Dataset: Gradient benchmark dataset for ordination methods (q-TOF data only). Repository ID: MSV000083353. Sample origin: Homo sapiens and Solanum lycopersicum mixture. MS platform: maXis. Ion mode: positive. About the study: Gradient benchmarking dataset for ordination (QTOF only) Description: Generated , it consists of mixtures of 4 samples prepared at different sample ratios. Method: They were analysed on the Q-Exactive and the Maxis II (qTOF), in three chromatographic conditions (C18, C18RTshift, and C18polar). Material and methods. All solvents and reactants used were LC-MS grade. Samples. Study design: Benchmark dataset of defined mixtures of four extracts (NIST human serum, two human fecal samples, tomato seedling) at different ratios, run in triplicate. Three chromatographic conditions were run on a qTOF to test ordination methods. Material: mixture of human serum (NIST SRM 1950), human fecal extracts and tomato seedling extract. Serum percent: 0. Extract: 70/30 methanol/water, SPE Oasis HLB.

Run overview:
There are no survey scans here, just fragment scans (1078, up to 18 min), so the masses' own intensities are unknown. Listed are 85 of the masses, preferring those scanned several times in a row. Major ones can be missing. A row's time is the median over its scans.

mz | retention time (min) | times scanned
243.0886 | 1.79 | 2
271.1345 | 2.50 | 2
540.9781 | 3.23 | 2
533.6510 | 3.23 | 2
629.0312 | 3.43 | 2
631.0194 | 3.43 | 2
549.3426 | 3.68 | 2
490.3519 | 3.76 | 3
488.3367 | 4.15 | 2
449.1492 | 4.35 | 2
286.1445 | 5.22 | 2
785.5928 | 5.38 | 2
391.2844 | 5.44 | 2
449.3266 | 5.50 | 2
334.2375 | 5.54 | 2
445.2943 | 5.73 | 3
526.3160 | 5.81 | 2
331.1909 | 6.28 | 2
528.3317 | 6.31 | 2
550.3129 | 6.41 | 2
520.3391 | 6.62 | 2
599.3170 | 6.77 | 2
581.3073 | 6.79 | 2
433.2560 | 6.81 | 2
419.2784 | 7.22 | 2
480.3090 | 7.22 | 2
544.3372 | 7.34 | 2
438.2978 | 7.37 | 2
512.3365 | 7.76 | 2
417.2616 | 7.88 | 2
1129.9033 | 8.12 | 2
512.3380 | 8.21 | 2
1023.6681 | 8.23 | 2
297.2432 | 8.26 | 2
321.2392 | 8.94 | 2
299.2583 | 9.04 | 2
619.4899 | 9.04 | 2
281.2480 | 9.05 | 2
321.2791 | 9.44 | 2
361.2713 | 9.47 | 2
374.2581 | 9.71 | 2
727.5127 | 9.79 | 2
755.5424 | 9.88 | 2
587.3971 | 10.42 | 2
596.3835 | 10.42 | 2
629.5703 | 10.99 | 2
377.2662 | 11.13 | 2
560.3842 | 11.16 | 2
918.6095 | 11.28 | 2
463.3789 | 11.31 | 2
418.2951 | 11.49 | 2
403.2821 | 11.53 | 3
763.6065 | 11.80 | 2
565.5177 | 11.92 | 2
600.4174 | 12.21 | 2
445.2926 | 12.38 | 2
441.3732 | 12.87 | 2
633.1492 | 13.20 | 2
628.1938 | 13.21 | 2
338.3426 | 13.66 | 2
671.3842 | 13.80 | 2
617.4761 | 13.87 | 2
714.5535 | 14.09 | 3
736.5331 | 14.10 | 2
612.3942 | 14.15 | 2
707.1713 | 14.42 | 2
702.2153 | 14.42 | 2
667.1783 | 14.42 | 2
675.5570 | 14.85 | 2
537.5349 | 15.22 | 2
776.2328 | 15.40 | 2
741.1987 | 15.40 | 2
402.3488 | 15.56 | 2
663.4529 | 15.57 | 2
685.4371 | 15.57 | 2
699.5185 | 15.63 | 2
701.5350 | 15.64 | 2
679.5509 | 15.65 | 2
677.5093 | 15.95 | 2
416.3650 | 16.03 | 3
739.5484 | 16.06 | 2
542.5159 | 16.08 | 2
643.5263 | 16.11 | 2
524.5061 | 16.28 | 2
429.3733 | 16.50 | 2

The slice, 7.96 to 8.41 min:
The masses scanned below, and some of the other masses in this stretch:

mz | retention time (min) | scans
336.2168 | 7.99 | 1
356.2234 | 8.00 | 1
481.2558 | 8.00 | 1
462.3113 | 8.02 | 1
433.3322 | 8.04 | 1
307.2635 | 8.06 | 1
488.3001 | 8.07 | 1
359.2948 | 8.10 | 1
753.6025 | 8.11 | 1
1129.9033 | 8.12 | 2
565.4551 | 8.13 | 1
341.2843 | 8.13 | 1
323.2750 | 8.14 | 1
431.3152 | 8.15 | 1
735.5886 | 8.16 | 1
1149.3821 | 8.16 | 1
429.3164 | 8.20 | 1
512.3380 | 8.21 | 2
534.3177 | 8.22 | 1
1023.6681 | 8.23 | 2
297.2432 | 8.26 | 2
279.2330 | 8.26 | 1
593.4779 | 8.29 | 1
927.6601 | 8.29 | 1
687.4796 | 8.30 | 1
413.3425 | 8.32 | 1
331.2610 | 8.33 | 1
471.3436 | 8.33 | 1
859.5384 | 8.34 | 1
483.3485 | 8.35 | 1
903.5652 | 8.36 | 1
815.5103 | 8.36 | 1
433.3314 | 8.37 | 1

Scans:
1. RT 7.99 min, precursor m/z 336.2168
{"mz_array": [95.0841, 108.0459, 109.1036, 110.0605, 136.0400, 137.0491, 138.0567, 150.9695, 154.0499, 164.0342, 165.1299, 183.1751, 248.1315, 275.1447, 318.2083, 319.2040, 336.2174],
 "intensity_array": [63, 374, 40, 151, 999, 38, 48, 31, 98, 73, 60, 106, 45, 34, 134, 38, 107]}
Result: Tentatively 5-(dodecanoylamino)-2-hydroxybenzoic acid, CCCCCCCCCCCC(=O)Nc1ccc(O)c(C(=O)O)c1 or a related isomer (C19H29NO4, [M+H]+). Estimated probability 0.62. Class: Benzene and substituted derivatives.
Peak assignments: m/z 108.0459 C6H6NO+; m/z 110.0605 C6H8NO+; m/z 136.0400 C7H6NO2+; m/z 138.0567 C7H8NO2+ (loss of C12H22O2); m/z 154.0499 C7H8NO3+ (loss of C12H22O); m/z 164.0342 C8H6NO3+ (loss of C11H24O); m/z 183.1751 C12H23O+ (loss of C7H7NO3); m/z 318.2083 C19H28NO3+ (loss of H2O); m/z 336.2174 C19H30NO4+ (precursor)

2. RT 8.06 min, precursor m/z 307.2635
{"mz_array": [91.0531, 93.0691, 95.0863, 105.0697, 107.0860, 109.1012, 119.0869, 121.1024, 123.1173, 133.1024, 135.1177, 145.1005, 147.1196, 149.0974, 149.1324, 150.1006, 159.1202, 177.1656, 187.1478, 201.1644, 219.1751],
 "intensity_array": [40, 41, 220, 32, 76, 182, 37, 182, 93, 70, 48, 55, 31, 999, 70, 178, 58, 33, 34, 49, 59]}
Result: Tentatively the lipid FA 20:3 (C20H34O2, [M+H]+). Estimated probability 0.64.
Peak assignments: m/z 95.0863 C7H11+; m/z 107.0860 C8H11+; m/z 109.1012 C8H13+ (loss of C12H22O2); m/z 121.1024 C9H13+ (loss of C11H22O2); m/z 123.1173 C9H15+ (loss of C11H20O2); m/z 133.1024 C10H13+ (loss of C10H22O2); m/z 135.1177 C10H15+ (loss of C10H20O2); m/z 149.0974 C10H13O+ (loss of C10H22O); m/z 149.1324 C11H17+ (loss of C9H18O2); m/z 219.1751 C15H23O+ (loss of C5H12O)

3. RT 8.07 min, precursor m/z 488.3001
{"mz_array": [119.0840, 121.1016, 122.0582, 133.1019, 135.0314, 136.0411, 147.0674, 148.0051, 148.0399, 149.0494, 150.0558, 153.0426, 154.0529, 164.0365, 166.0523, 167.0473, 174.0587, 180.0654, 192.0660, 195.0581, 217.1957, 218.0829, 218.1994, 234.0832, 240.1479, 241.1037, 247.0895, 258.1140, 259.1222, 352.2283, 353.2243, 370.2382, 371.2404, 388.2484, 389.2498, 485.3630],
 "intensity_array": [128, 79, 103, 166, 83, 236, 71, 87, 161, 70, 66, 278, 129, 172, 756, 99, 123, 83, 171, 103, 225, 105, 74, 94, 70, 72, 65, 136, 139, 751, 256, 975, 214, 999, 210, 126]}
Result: C28H42NO6+; most likely C28H41NO6 as [M+H]+. No structure assigned. A better scan would help confirm this. Estimated probability 0.72.
Peak assignments: m/z 121.1016 C9H13+; m/z 133.1019 C10H13+; m/z 136.0411 C7H6NO2+; m/z 148.0399 C8H6NO2+; m/z 150.0558 C8H8NO2+; m/z 153.0426 C7H7NO3+•; m/z 180.0654 C9H10NO3+; m/z 192.0660 C10H10NO3+; m/z 217.1957 C16H25+; m/z 218.0829 C12H12NO3+; m/z 241.1037 C19H13+; m/z 258.1140 C15H16NO3+; m/z 259.1222 C15H17NO3+•; m/z 352.2283 C23H30NO2+ (loss of C5H12O4); m/z 370.2382 C23H32NO3+ (loss of C5H10O3); m/z 388.2484 C23H34NO4+ (loss of C5H8O2)

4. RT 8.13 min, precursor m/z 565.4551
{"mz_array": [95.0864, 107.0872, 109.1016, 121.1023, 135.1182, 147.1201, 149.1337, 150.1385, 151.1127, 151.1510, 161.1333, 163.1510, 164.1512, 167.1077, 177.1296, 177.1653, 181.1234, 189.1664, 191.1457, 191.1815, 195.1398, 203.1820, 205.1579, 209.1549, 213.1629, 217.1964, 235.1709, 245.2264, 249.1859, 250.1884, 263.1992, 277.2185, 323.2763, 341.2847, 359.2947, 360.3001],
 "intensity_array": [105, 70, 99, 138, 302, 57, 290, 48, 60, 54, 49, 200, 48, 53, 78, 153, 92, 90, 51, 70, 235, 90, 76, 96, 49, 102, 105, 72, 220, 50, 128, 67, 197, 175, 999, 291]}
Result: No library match. No formula scored well. By mass alone: 149.1337 C11H17+, 135.1182 C10H15+, 121.1023 C9H13+, 109.1016 C8H13+, 95.0864 C7H11+.

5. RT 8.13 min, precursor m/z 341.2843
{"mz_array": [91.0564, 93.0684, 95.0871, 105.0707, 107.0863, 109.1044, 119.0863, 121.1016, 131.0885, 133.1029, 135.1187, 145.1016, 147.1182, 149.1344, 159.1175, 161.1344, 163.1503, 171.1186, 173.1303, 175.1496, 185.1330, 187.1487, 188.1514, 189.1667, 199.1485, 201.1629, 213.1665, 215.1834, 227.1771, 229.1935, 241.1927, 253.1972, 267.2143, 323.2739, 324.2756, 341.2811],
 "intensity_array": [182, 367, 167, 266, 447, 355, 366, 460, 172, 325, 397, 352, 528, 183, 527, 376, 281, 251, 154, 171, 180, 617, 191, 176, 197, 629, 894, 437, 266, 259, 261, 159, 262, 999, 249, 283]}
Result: C24H37O+; most likely C24H40O3 as [M+H-2H2O]+. No structure assigned. Estimated probability 0.79. Class: Steroids and steroid derivatives.
Peak assignments: m/z 95.0871 C7H11+; m/z 105.0707 C8H9+; m/z 107.0863 C8H11+; m/z 119.0863 C9H11+; m/z 121.1016 C9H13+; m/z 133.1029 C10H13+; m/z 145.1016 C11H13+ (loss of C13H24O); m/z 147.1182 C11H15+ (loss of C13H22O); m/z 149.1344 C11H17+ (loss of C13H20O); m/z 159.1175 C12H15+ (loss of C12H22O); m/z 161.1344 C12H17+ (loss of C12H20O); m/z 171.1186 C13H15+ (loss of C11H22O); m/z 175.1496 C13H19+ (loss of C11H18O); m/z 185.1330 C14H17+ (loss of C10H20O); m/z 187.1487 C14H19+ (loss of C10H18O); m/z 199.1485 C15H19+ (loss of C9H18O); m/z 213.1665 C16H21+ (loss of C8H16O); m/z 253.1972 C19H25+ (loss of C5H12O); m/z 323.2739 C24H35+ (loss of H2O)
Possible structures (probability): 0.06 CC(CCC=O)C1CCC2C3C(O)CC4CCCCC4(C)C3CC(O)C12C as [M+H-2H2O]+; 0.05 CC(CCC=O)C1CCC2C3CCC4CC(=O)CCC4(C)C3CCC12C as [M+H-H2O]+; 0.04 Lithocholic acid, CC(CCC(=O)O)C1CCC2C3CCC4CC(O)CCC4(C)C3CCC12C as [M+H-2H2O]+; 0.03 CC(CCC=O)C1CCC2C3CC(O)C4CC(O)CCC4(C)C3CCC12C as [M+H-2H2O]+; 0.82 other

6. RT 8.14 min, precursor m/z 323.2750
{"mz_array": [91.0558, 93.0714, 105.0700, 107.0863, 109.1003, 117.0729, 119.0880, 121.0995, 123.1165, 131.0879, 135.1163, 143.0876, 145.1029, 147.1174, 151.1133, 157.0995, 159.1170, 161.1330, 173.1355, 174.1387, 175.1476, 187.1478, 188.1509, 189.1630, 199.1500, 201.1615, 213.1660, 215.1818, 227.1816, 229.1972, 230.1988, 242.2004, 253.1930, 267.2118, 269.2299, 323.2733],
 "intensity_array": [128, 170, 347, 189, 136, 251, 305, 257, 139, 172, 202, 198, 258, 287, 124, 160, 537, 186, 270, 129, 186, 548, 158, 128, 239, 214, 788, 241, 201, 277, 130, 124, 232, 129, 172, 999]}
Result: Ion formula C24H35+; adduct and structure open.

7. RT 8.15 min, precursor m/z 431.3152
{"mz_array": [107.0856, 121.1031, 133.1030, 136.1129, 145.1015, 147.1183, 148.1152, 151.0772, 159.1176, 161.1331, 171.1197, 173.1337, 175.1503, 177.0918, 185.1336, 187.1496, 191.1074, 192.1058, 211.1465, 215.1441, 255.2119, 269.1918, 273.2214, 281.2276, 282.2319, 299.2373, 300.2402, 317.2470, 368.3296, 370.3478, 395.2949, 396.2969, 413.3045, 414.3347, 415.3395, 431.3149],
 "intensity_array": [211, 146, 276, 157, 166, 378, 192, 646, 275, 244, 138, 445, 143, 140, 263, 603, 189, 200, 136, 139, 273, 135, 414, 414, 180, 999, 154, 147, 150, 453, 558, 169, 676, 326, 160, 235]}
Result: [M+H]+ of C27H42O4; probably Hecogenin, CC1CCC2(OC1)OC1CC3C4CCC5CC(O)CCC5(C)C4CC(=O)C3(C)C1C2C or a near isomer. Estimated probability 0.85. Class: Prenol lipids.
Peak assignments: m/z 107.0856 C8H11+; m/z 133.1030 C10H13+; m/z 145.1015 C11H13+; m/z 147.1183 C11H15+; m/z 151.0772 C9H11O2+; m/z 159.1176 C12H15+; m/z 161.1331 C12H17+; m/z 173.1337 C13H17+; m/z 175.1503 C13H19+; m/z 177.0918 C11H13O2+; m/z 185.1336 C14H17+; m/z 187.1496 C14H19+; m/z 191.1074 C12H15O2+; m/z 215.1441 C15H19O+; m/z 255.2119 C19H27+ (loss of C8H16O4); m/z 269.1918 C19H25O+ (loss of C8H18O3); m/z 273.2214 C19H29O+ (loss of C8H14O3); m/z 281.2276 C21H29+ (loss of C6H14O4); m/z 299.2373 C21H31O+ (loss of C6H12O3); m/z 395.2949 C27H39O2+ (loss of 2 H2O); m/z 431.3149 C27H43O4+ (precursor)
Possible structures for C27H42O4 [M+H]+ (probability): 0.34 Hecogenin, CC1CCC2(OC1)OC1CC3C4CCC5CC(O)CCC5(C)C4CC(=O)C3(C)C1C2C; 0.06 CC1CCC2(OC1)OC1C(O)C3C4CCC5CCCCC5(C)C4CC(=O)C3(C)C1C2C; 0.04 CC1CCC2(OC1)OC1CC3C4CCC5CCCC(O)C5(C)C4CC(=O)C3(C)C1C2C; 0.04 CC1=C(CCC(C)CO)OC2CC3C4CCC5CC(O)CCC5(C)C4CC(=O)C3(C)C12; 0.52 other

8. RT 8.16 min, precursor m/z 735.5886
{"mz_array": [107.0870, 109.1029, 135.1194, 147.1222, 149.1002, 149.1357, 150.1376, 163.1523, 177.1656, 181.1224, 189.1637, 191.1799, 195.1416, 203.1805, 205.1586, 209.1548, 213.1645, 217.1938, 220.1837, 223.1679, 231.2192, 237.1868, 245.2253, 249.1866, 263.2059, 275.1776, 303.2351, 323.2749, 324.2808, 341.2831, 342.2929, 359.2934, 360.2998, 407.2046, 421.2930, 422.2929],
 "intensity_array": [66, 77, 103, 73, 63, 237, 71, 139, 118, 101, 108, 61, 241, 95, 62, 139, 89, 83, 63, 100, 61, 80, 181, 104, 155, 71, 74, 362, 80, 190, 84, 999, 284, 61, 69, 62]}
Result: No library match. No formula scored well. By mass alone: 109.1029 C8H13+, 107.0870 C8H11+.

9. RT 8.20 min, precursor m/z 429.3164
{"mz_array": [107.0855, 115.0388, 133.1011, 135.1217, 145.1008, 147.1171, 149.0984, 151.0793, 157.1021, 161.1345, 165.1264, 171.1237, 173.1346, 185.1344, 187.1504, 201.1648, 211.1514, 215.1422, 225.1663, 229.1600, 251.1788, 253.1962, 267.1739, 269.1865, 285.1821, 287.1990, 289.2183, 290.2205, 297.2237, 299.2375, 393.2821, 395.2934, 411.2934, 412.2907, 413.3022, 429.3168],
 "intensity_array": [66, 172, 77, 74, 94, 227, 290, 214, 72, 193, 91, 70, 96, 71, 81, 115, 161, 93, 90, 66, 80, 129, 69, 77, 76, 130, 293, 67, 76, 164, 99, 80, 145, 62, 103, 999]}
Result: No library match. No formula scored well. Neutral losses: NH3 to 412.2907. By mass alone: 173.1346 C13H17+, 161.1345 C12H17+, 157.1021 C12H13+, 147.1171 C11H15+, 107.0855 C8H11+.

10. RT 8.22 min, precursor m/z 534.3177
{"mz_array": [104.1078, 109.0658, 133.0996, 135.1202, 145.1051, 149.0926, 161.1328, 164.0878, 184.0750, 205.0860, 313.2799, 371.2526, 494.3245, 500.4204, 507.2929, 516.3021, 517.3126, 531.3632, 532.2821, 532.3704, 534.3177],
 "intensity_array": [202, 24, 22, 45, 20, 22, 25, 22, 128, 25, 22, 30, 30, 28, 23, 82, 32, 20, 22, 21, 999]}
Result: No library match. No formula scored well. By mass alone: 161.1328 C12H17+, 149.0926 C5H13N2O3+, 109.0658 C7H9O+, 104.1078 C5H14NO+. Often a marker: 104.1078 (choline); isomers are possible.

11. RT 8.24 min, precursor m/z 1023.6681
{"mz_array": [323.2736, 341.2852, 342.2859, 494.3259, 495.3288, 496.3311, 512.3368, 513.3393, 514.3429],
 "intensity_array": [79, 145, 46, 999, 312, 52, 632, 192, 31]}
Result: Tentative composition C62H91N2O10+. Estimated probability 0.90. Class: Steroids and steroid derivatives.
Peak assignments: m/z 323.2736 C24H35+; m/z 341.2852 C24H37O+

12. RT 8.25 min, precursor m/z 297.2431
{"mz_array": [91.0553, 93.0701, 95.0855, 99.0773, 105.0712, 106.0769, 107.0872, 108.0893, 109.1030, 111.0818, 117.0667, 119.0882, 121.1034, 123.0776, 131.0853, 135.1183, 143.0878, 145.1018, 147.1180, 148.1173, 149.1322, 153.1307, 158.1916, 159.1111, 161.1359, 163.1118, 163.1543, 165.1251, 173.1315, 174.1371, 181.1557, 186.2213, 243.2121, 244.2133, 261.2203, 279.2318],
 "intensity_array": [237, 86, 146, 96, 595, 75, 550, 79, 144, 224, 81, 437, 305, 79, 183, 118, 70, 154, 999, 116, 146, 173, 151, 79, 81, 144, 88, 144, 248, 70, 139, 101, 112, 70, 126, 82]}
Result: C18H33O3+; most likely C18H32O3 as [M+H]+. No structure assigned. Estimated probability 0.77.
Peak assignments: m/z 91.0553 C7H7+; m/z 93.0701 C7H9+; m/z 95.0855 C7H11+; m/z 105.0712 C8H9+; m/z 107.0872 C8H11+ (loss of C10H22O3); m/z 111.0818 C7H11O+ (loss of C11H22O2); m/z 131.0853 C10H11+; m/z 135.1183 C10H15+ (loss of C8H18O3); m/z 145.1018 C11H13+; m/z 147.1180 C11H15+; m/z 163.1118 C11H15O+; m/z 243.2121 C18H27+ (loss of 3 H2O); m/z 279.2318 C18H31O2+ (loss of H2O)

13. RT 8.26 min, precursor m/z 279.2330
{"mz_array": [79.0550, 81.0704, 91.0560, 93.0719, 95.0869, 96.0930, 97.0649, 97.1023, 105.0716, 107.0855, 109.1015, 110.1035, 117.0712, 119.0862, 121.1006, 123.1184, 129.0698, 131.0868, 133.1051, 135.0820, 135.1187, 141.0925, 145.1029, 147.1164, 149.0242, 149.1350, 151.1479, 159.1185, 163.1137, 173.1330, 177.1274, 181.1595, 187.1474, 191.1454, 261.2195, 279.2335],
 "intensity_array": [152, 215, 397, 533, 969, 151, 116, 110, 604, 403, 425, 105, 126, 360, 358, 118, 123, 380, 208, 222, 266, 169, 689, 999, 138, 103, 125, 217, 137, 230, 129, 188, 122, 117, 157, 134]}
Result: Elutes with scan 12, and the two masses fit one molecule, C18H32O3, as [M+H]+ there and [M+H-H2O]+ here. That would make the ion C18H31O2+.
Peak assignments: m/z 79.0550 C6H7+; m/z 81.0704 C6H9+ (loss of C12H22O2); m/z 95.0869 C7H11+ (loss of C11H20O2); m/z 97.0649 C6H9O+ (loss of C12H22O); m/z 97.1023 C7H13+ (loss of C11H18O2); m/z 107.0855 C8H11+ (loss of C10H20O2); m/z 109.1015 C8H13+ (loss of C10H18O2); m/z 117.0712 C9H9+; m/z 119.0862 C9H11+ (loss of C9H20O2); m/z 123.1184 C9H15+ (loss of C9H16O2); m/z 129.0698 C10H9+; m/z 131.0868 C10H11+; m/z 135.0820 C9H11O+ (loss of C9H20O); m/z 141.0925 C8H13O2+ (loss of C10H18); m/z 145.1029 C11H13+; m/z 163.1137 C11H15O+ (loss of C7H16O); m/z 177.1274 C12H17O+ (loss of C6H14O); m/z 181.1595 C12H21O+ (loss of C6H10O); m/z 191.1454 C13H19O+ (loss of C5H12O); m/z 279.2335 C18H31O2+ (precursor)

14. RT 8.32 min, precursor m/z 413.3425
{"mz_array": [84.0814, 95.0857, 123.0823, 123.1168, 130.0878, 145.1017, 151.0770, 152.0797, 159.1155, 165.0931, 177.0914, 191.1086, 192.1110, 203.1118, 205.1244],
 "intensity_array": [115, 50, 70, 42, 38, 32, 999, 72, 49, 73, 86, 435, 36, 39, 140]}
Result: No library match. No formula scored well. By mass alone: 165.0931 C10H13O2+, 84.0814 C5H10N+.

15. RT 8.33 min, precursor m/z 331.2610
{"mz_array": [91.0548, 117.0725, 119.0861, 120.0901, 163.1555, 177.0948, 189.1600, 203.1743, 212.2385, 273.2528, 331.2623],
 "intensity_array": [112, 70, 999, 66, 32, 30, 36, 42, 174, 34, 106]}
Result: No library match. Ranked ion formulas (unconfirmed): C17H35N2O4+ 0.10. By mass alone: 119.0861 C9H11+, 91.0548 C7H7+.

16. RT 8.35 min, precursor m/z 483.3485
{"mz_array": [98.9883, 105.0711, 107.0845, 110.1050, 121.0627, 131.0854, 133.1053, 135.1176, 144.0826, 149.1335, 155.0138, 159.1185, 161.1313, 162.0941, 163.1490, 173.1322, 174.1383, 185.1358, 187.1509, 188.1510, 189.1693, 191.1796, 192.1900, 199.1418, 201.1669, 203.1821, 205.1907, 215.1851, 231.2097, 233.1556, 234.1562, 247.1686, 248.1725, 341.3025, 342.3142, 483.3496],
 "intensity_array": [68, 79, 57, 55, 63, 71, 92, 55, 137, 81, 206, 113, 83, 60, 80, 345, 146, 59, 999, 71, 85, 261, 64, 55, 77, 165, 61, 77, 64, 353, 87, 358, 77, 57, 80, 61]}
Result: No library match. No formula scored well. By mass alone: 163.1490 C12H19+, 159.1185 C12H15+, 149.1335 C11H17+, 144.0826 C10H10N+, 135.1176 C10H15+, 105.0711 C8H9+.

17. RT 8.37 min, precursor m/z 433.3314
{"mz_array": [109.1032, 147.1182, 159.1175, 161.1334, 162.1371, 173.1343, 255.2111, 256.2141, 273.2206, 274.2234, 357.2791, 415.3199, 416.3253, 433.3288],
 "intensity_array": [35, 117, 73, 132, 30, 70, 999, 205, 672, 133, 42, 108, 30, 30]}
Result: Tentatively Barbourgenin, CC1C2C(CC3C4CCC5CC(O)CCC5(C)C4CCC32C)OC12CCC(CO)CO2 or a related isomer (C27H44O4, [M+H]+). Estimated probability 0.50.
Peak assignments: m/z 147.1182 C11H15+; m/z 159.1175 C12H15+; m/z 161.1334 C12H17+; m/z 173.1343 C13H17+; m/z 255.2111 C19H27+ (loss of C8H18O4); m/z 357.2791 C24H37O2+ (loss of C3H8O2); m/z 433.3288 C27H45O4+ (precursor)

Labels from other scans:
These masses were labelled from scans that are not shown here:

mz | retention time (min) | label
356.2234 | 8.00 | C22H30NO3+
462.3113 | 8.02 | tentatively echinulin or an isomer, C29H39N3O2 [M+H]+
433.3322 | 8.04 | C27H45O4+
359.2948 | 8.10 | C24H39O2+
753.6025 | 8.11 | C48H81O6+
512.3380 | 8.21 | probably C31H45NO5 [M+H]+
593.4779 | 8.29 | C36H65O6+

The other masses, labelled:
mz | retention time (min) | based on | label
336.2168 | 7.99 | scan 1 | tentatively 5-(dodecanoylamino)-2-hydroxybenzoic acid or an isomer, C19H29NO4 [M+H]+
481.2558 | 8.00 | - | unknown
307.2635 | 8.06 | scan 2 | tentatively FA 20:3, C20H34O2 [M+H]+
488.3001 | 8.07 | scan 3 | probably C28H41NO6 [M+H]+
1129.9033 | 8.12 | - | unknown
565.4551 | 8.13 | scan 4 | unknown
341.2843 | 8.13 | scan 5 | probably C24H40O3 [M+H-2H2O]+
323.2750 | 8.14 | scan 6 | probably C24H35+
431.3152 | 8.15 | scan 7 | likely Hecogenin or an isomer, C27H42O4 [M+H]+
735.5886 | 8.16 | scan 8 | unknown
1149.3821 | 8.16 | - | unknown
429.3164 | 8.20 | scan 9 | unknown
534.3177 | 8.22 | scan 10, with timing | probably [M+Na]+ of the molecule that gives 512.3380 (C31H45NO5)
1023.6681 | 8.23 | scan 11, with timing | probably [2M+H]+ of the molecule that gives 512.3380 (C31H45NO5)
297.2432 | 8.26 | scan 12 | probably C18H32O3 [M+H]+
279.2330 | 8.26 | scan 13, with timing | probably [M+H-H2O]+ of the molecule that gives 297.2432 (C18H32O3)
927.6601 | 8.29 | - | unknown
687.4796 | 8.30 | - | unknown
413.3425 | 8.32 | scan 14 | unknown
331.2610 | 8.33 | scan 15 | unknown
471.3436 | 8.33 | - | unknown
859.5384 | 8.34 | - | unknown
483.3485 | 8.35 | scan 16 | unknown
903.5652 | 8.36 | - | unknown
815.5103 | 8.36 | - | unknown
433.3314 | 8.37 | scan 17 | tentatively Barbourgenin or an isomer, C27H44O4 [M+H]+

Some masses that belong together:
- At 8.21 min, 3 masses probably come from one molecule, C31H45NO5: 512.3380 [M+H]+, 534.3177 [M+Na]+ and 1023.6681 [2M+H]+.
- At 8.26 min, 2 masses probably come from one molecule, C18H32O3: 297.2432 [M+H]+ and 279.2330 [M+H-H2O]+.